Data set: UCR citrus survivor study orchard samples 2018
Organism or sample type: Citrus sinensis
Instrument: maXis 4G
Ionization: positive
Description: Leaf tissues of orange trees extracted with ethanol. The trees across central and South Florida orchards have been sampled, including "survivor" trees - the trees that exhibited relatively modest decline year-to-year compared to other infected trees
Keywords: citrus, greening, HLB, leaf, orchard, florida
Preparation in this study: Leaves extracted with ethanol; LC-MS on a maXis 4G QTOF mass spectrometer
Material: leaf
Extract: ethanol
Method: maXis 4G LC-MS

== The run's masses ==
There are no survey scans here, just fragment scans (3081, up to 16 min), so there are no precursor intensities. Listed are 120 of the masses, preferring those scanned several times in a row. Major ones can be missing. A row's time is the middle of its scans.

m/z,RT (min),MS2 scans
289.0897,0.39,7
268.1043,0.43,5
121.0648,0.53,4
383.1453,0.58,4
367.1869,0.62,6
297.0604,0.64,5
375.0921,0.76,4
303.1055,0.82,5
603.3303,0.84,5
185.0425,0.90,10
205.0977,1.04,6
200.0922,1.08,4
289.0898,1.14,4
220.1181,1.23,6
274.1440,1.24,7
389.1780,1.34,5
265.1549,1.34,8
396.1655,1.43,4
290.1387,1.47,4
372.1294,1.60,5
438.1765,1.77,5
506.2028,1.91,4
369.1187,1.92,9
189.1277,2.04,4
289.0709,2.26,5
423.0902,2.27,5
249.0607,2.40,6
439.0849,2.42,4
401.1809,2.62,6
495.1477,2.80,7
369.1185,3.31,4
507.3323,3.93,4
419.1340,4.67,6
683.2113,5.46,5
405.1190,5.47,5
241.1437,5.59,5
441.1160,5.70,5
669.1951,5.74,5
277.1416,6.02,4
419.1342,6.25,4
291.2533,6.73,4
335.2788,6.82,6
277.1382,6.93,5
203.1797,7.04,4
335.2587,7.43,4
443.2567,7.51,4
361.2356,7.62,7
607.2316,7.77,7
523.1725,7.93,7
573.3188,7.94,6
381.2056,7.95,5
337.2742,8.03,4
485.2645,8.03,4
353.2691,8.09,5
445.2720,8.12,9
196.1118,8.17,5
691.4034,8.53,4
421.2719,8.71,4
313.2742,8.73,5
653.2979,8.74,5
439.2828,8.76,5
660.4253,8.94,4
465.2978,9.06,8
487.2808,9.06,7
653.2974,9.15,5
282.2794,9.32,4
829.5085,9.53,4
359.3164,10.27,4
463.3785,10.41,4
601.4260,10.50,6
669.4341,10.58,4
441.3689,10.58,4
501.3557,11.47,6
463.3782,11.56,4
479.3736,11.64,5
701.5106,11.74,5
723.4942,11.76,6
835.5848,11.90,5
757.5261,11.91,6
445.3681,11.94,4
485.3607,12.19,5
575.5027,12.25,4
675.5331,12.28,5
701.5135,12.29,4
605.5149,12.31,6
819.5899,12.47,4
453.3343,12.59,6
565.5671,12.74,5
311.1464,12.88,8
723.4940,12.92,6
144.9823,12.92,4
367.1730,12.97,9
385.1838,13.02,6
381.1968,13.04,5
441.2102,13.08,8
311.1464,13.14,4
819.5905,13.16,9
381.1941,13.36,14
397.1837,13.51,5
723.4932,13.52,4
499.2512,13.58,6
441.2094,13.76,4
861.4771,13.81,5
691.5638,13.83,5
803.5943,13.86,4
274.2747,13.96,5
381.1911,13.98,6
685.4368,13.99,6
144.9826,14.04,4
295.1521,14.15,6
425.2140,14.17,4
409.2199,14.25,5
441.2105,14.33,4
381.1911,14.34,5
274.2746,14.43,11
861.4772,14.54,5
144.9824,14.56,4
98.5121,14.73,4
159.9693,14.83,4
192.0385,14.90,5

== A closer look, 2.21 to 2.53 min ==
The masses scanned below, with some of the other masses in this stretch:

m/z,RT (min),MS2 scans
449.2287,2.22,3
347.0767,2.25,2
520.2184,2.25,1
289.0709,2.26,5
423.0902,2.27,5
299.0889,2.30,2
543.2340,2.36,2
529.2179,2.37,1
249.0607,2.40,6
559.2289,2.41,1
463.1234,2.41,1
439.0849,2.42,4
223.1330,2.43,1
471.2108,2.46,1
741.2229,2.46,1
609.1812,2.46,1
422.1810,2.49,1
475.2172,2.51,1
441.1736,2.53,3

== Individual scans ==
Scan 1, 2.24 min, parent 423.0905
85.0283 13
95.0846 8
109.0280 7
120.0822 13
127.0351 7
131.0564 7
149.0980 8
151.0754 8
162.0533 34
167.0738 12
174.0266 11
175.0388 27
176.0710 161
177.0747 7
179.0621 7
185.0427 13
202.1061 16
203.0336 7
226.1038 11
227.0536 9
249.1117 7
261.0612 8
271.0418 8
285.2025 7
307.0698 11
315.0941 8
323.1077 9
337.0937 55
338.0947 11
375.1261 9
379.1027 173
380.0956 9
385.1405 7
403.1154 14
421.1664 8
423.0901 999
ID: Best ion formula, uncertain: C17H20NaO11+. A better scan would help confirm this.

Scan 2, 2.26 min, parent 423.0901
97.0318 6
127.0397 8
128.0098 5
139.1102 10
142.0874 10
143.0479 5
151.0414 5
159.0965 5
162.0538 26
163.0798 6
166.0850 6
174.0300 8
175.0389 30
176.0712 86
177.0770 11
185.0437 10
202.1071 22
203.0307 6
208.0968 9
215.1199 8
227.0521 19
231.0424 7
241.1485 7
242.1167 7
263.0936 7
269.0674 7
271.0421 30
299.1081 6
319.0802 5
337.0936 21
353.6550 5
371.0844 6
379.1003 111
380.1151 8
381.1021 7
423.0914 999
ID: Best ion formula, uncertain: C17H20NaO11+. A better scan would help confirm this.
Peak formulas, by exact mass: m/z 127.0397 C6H7O3+ | m/z 175.0389 C10H7O3+ | m/z 185.0437 C8H9O5+ | m/z 203.0307 C9H8NaO4+ | m/z 227.0521 C8H12NaO6+ loss of C9H8O5 | m/z 271.0421 C9H12NaO8+ loss of C8H8O3 | m/z 319.0802 C16H15O7+ | m/z 379.1003 C16H20NaO9+ loss of CO2 | m/z 423.0914 C17H20NaO11+ precursor

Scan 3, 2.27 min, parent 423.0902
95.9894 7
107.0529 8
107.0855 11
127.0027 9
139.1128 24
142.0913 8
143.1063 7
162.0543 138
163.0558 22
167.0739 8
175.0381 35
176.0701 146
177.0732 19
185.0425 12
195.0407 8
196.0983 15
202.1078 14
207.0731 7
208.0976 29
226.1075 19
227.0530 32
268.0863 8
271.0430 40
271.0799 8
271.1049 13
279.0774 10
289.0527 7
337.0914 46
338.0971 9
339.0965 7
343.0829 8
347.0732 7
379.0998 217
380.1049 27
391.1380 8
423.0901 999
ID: Best ion formula, uncertain: C17H20NaO11+.

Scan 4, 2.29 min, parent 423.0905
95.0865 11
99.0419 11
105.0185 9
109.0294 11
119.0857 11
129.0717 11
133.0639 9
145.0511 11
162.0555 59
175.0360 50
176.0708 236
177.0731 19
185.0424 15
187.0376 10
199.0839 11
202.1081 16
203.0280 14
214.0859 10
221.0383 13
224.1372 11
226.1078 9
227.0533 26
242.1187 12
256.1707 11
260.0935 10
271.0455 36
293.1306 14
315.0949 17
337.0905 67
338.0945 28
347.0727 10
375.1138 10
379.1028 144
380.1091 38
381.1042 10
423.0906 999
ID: Best ion formula, uncertain: C17H20NaO11+. A better scan would help confirm this.

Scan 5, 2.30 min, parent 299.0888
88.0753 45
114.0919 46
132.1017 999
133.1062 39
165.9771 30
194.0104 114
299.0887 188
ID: C13H19N2O2S2+; most likely C13H18N2O2S2 as [M+H]+. No structure assigned. Class: Benzothiazoles.
Possible structures for C13H18N2O2S2 [M+H]+ (probability): OCCN(CCO)CCSc1nc2ccccc2s1 (in silico): 0.21 | other: 0.79
Peak formulas, by exact mass: m/z 88.0753 C4H10NO+ | m/z 114.0919 C6H12NO+ loss of C7H7NOS2 | m/z 132.1017 C6H14NO2+ loss of C7H5NS2 | m/z 299.0887 C13H19N2O2S2+ precursor

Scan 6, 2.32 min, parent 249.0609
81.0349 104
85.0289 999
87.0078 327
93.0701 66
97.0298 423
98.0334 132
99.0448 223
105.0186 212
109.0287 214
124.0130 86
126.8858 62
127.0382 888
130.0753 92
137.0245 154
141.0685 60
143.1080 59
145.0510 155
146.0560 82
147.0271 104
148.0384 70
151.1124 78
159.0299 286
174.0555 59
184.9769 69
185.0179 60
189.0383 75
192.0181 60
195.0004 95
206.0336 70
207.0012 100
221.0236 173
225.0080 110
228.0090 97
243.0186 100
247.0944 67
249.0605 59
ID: Best ion formula, uncertain: C9H13O8+.
Peak formulas, by exact mass: m/z 85.0289 C4H5O2+ loss of C5H8O6 | m/z 87.0078 C3H3O3+ loss of C6H10O5 | m/z 93.0701 C7H9+ loss of C2H4O8 | m/z 99.0448 C5H7O2+ loss of C4H6O6 | m/z 105.0186 C3H5O4+ loss of C6H8O4 | m/z 109.0287 C6H5O2+ loss of C3H8O6 | m/z 127.0382 C6H7O3+ loss of C3H6O5 | m/z 189.0383 C7H9O6+ loss of C2H4O2 | m/z 249.0605 C9H13O8+ precursor

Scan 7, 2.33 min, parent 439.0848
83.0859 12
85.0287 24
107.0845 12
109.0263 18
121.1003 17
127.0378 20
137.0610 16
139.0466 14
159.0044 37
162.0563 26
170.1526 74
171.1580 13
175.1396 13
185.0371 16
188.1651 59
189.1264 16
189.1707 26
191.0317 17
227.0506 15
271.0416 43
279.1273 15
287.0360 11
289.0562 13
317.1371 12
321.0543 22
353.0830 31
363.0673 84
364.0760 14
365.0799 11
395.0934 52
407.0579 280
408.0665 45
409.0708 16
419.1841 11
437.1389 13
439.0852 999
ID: Best ion formula, uncertain: C17H20NaO12+.
Peak formulas, by exact mass: m/z 83.0859 C6H11+ | m/z 85.0287 C4H5O2+ | m/z 107.0845 C8H11+ | m/z 109.0263 C4H6NaO2+ | m/z 121.1003 C9H13+ | m/z 159.0044 C7H4NaO3+ | m/z 189.1264 C13H17O+ | m/z 191.0317 C8H8NaO4+ | m/z 271.0416 C9H12NaO8+ loss of C8H8O4 | m/z 289.0562 C11H13O9+ loss of C6H7NaO3 | m/z 353.0830 C14H18NaO9+ loss of C3H2O3 | m/z 363.0673 C15H16NaO9+ loss of C2H4O3 | m/z 395.0934 C16H20NaO10+ loss of CO2 | m/z 407.0579 C16H16NaO11+ loss of CH4O | m/z 408.0665 C16H17NaO11+• | m/z 439.0852 C17H20NaO12+ precursor

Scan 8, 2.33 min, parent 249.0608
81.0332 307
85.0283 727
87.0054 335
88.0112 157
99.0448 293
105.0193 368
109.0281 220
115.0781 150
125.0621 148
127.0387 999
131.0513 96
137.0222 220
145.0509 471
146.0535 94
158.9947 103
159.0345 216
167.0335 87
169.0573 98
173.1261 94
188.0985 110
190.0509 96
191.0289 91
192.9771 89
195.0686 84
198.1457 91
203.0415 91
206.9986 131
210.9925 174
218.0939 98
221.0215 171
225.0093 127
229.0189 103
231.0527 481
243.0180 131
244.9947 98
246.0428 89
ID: Ion formula C9H13O8+; adduct and structure open.

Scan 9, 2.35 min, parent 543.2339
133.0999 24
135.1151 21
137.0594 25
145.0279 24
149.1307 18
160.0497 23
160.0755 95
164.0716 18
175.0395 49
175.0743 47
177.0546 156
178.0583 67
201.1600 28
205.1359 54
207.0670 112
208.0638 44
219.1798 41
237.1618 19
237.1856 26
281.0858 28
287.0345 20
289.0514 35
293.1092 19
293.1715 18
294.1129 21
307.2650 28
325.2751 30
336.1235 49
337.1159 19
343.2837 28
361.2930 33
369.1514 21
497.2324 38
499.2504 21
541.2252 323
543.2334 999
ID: Best ion formula, uncertain: C28H35N2O9+. A better scan would help confirm this.
Peak formulas, by exact mass: m/z 137.0594 C8H9O2+ | m/z 145.0279 C9H5O2+ | m/z 160.0755 C10H10NO+ | m/z 175.0395 C10H7O3+ | m/z 175.0743 C11H11O2+ | m/z 177.0546 C10H9O3+ | m/z 201.1600 C10H21N2O2+ | m/z 207.0670 C14H9NO+• | m/z 208.0638 C13H8N2O+• | m/z 237.1856 C15H25O2+ | m/z 281.0858 C10H17O9+ | m/z 293.1715 C12H25N2O6+ | m/z 294.1129 C18H16NO3+ | m/z 336.1235 C20H18NO4+ | m/z 543.2334 C28H35N2O9+ precursor

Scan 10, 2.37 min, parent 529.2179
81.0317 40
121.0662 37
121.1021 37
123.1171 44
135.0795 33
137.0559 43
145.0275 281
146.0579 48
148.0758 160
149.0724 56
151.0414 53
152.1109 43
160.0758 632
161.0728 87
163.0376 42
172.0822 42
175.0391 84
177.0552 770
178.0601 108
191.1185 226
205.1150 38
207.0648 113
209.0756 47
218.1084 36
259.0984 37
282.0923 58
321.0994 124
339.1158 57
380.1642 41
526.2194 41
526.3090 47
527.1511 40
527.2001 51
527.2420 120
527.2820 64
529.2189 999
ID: Best ion formula, uncertain: C27H33N2O9+.
Peak formulas, by exact mass: m/z 121.1021 C9H13+ | m/z 123.1171 C9H15+ | m/z 135.0795 C9H11O+ | m/z 137.0559 C3H9N2O4+ | m/z 145.0275 C9H5O2+ | m/z 148.0758 C9H10NO+ | m/z 160.0758 C10H10NO+ | m/z 175.0391 C10H7O3+ | m/z 177.0552 C10H9O3+ | m/z 191.1185 C11H15N2O+ | m/z 207.0648 C11H11O4+ | m/z 282.0923 C20H12NO+ | m/z 321.0994 C19H15NO4+• | m/z 380.1642 C26H22NO2+ | m/z 529.2189 C27H33N2O9+ precursor

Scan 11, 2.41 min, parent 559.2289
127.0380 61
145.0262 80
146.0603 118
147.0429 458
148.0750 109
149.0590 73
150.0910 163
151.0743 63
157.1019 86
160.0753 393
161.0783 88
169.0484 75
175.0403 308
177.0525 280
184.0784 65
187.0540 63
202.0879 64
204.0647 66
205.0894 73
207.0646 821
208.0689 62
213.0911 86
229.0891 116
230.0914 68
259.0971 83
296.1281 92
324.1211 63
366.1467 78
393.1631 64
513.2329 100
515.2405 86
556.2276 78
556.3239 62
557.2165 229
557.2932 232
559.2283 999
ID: C28H35N2O10+; most likely C28H34N2O10 as [M+H]+. No structure assigned. A better scan would help confirm this.
Possible structures for C28H34N2O10 [M+H]+ (probability): CNCCc1c[nH]c2ccc(OC3OC(COC(=O)C=Cc4cc(OC)c(O)c(OC)c4)C(O)C(O)C3O)cc12 (in silico): 0.12 | other: 0.88
Peak formulas, by exact mass: m/z 127.0380 C6H7O3+ | m/z 146.0603 C9H8NO+ | m/z 148.0750 C9H10NO+ | m/z 149.0590 C9H9O2+ | m/z 150.0910 C9H12NO+ | m/z 157.1019 C12H13+ | m/z 160.0753 C10H10NO+ | m/z 204.0647 C11H10NO3+ | m/z 207.0646 C11H11O4+ | m/z 213.0911 C14H13O2+ | m/z 229.0891 C17H11N+• | m/z 259.0971 C15H15O4+ | m/z 296.1281 C18H18NO3+ | m/z 515.2405 C27H35N2O8+ loss of CO2 | m/z 559.2283 C28H35N2O10+ precursor

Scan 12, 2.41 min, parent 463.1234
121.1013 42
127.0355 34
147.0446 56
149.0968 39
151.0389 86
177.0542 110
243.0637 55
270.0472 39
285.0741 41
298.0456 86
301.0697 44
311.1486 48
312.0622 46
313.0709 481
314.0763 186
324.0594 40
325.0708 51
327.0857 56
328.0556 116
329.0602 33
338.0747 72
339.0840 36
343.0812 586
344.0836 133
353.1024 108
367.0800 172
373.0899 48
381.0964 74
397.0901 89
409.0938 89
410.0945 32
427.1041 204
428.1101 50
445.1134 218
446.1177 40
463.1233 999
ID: Ion formula C22H23O11+; adduct and structure open. Class: Flavonoids.
Peak formulas, by exact mass: m/z 121.1013 C9H13+ | m/z 147.0446 C9H7O2+ | m/z 149.0968 C10H13O+ | m/z 151.0389 C8H7O3+ | m/z 177.0542 C10H9O3+ | m/z 301.0697 C16H13O6+ loss of C6H10O5 | m/z 313.0709 C17H13O6+ loss of C5H10O5 | m/z 325.0708 C18H13O6+ loss of C4H10O5 | m/z 327.0857 C18H15O6+ loss of C4H8O5 | m/z 343.0812 C18H15O7+ loss of C4H8O4 | m/z 353.1024 C20H17O6+ loss of C2H6O5 | m/z 367.0800 C20H15O7+ | m/z 381.0964 C21H17O7+ | m/z 397.0901 C21H17O8+ | m/z 445.1134 C22H21O10+ loss of H2O | m/z 463.1233 C22H23O11+ precursor

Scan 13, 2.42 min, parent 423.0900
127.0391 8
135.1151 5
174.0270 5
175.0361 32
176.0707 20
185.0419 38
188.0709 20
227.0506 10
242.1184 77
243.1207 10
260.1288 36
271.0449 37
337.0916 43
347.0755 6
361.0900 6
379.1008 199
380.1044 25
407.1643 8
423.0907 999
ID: C17H20NaO11+; most likely C17H20O11 as [M+Na]+. No structure assigned.
Peak formulas, by exact mass: m/z 175.0361 C8H8NaO3+ | m/z 185.0419 C6H10NaO5+ | m/z 271.0449 C11H11O8+ loss of C6H9NaO3 | m/z 337.0916 C16H17O8+ loss of CH3NaO3 | m/z 379.1008 C16H20NaO9+ loss of CO2 | m/z 423.0907 C17H20NaO11+ precursor

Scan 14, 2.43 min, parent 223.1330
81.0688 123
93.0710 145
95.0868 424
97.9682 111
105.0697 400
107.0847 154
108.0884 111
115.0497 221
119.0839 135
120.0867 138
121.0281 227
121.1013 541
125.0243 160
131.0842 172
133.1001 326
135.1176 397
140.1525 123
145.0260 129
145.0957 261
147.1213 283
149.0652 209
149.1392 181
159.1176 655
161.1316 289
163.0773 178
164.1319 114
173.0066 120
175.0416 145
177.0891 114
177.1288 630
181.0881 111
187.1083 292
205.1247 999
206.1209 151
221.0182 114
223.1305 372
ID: Ion formula C13H19O3+; adduct and structure open.

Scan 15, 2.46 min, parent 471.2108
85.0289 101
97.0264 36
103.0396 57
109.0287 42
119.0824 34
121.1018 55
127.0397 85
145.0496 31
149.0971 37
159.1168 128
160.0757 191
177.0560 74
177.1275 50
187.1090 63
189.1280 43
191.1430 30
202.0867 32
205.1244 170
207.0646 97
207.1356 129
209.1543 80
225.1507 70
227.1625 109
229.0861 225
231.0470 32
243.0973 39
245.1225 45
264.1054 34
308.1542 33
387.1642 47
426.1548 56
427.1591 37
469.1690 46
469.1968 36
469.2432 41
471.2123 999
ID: Small ions: 159.1168 C12H15+, 145.0496 C6H9O4+, 109.0287 C6H5O2+, 85.0289 C4H5O2+.

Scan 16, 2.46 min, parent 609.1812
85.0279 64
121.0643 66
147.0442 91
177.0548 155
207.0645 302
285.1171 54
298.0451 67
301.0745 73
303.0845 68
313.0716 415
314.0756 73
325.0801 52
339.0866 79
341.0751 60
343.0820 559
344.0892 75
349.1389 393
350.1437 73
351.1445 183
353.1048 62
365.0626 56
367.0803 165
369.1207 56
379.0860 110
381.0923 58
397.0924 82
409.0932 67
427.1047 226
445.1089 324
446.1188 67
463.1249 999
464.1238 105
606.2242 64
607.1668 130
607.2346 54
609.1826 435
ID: C28H33O15+; most likely C28H32O15 as [M+H]+. No structure assigned. Class: Flavonoids.
Peak formulas, by exact mass: m/z 85.0279 C4H5O2+ | m/z 121.0643 C8H9O+ | m/z 147.0442 C9H7O2+ | m/z 177.0548 C10H9O3+ | m/z 207.0645 C11H11O4+ | m/z 285.1171 C10H21O9+ | m/z 313.0716 C17H13O6+ | m/z 339.0866 C19H15O6+ | m/z 343.0820 C18H15O7+ | m/z 351.1445 C18H23O7+ | m/z 367.0803 C20H15O7+ | m/z 379.0860 C14H19O12+ | m/z 397.0924 C21H17O8+ | m/z 463.1249 C22H23O11+ loss of C6H10O4 | m/z 609.1826 C28H33O15+ precursor

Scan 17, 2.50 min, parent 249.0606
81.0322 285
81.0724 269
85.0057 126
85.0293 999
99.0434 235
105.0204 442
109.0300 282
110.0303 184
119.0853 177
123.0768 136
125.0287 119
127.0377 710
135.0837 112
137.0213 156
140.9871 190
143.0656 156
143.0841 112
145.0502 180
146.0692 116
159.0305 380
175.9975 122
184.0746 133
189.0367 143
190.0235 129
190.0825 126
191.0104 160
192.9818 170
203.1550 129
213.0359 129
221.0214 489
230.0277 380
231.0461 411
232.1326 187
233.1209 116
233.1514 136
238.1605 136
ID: Best ion formula, uncertain: C9H13O8+. Much of the strong signal is not assigned to this ion.

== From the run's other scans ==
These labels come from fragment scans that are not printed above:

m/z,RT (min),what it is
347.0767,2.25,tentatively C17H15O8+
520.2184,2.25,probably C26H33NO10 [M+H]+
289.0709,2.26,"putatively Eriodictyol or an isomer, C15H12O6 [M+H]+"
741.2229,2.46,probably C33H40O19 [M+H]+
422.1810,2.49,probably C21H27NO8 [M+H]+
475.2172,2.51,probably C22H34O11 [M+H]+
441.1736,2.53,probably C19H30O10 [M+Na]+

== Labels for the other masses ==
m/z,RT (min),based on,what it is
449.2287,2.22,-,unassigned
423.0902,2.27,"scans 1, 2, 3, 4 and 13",probably C17H20O11 [M+Na]+
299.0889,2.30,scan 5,probably C13H18N2O2S2 [M+H]+
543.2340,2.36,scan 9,tentatively C28H35N2O9+
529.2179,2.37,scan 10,tentatively C27H33N2O9+
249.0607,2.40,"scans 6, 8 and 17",tentatively C9H13O8+
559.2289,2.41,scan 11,probably C28H34N2O10 [M+H]+
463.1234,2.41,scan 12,C22H23O11+
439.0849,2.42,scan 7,tentatively C17H20NaO12+
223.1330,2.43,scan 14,probably C13H19O3+
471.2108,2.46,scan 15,unassigned
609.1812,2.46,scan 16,probably C28H32O15 [M+H]+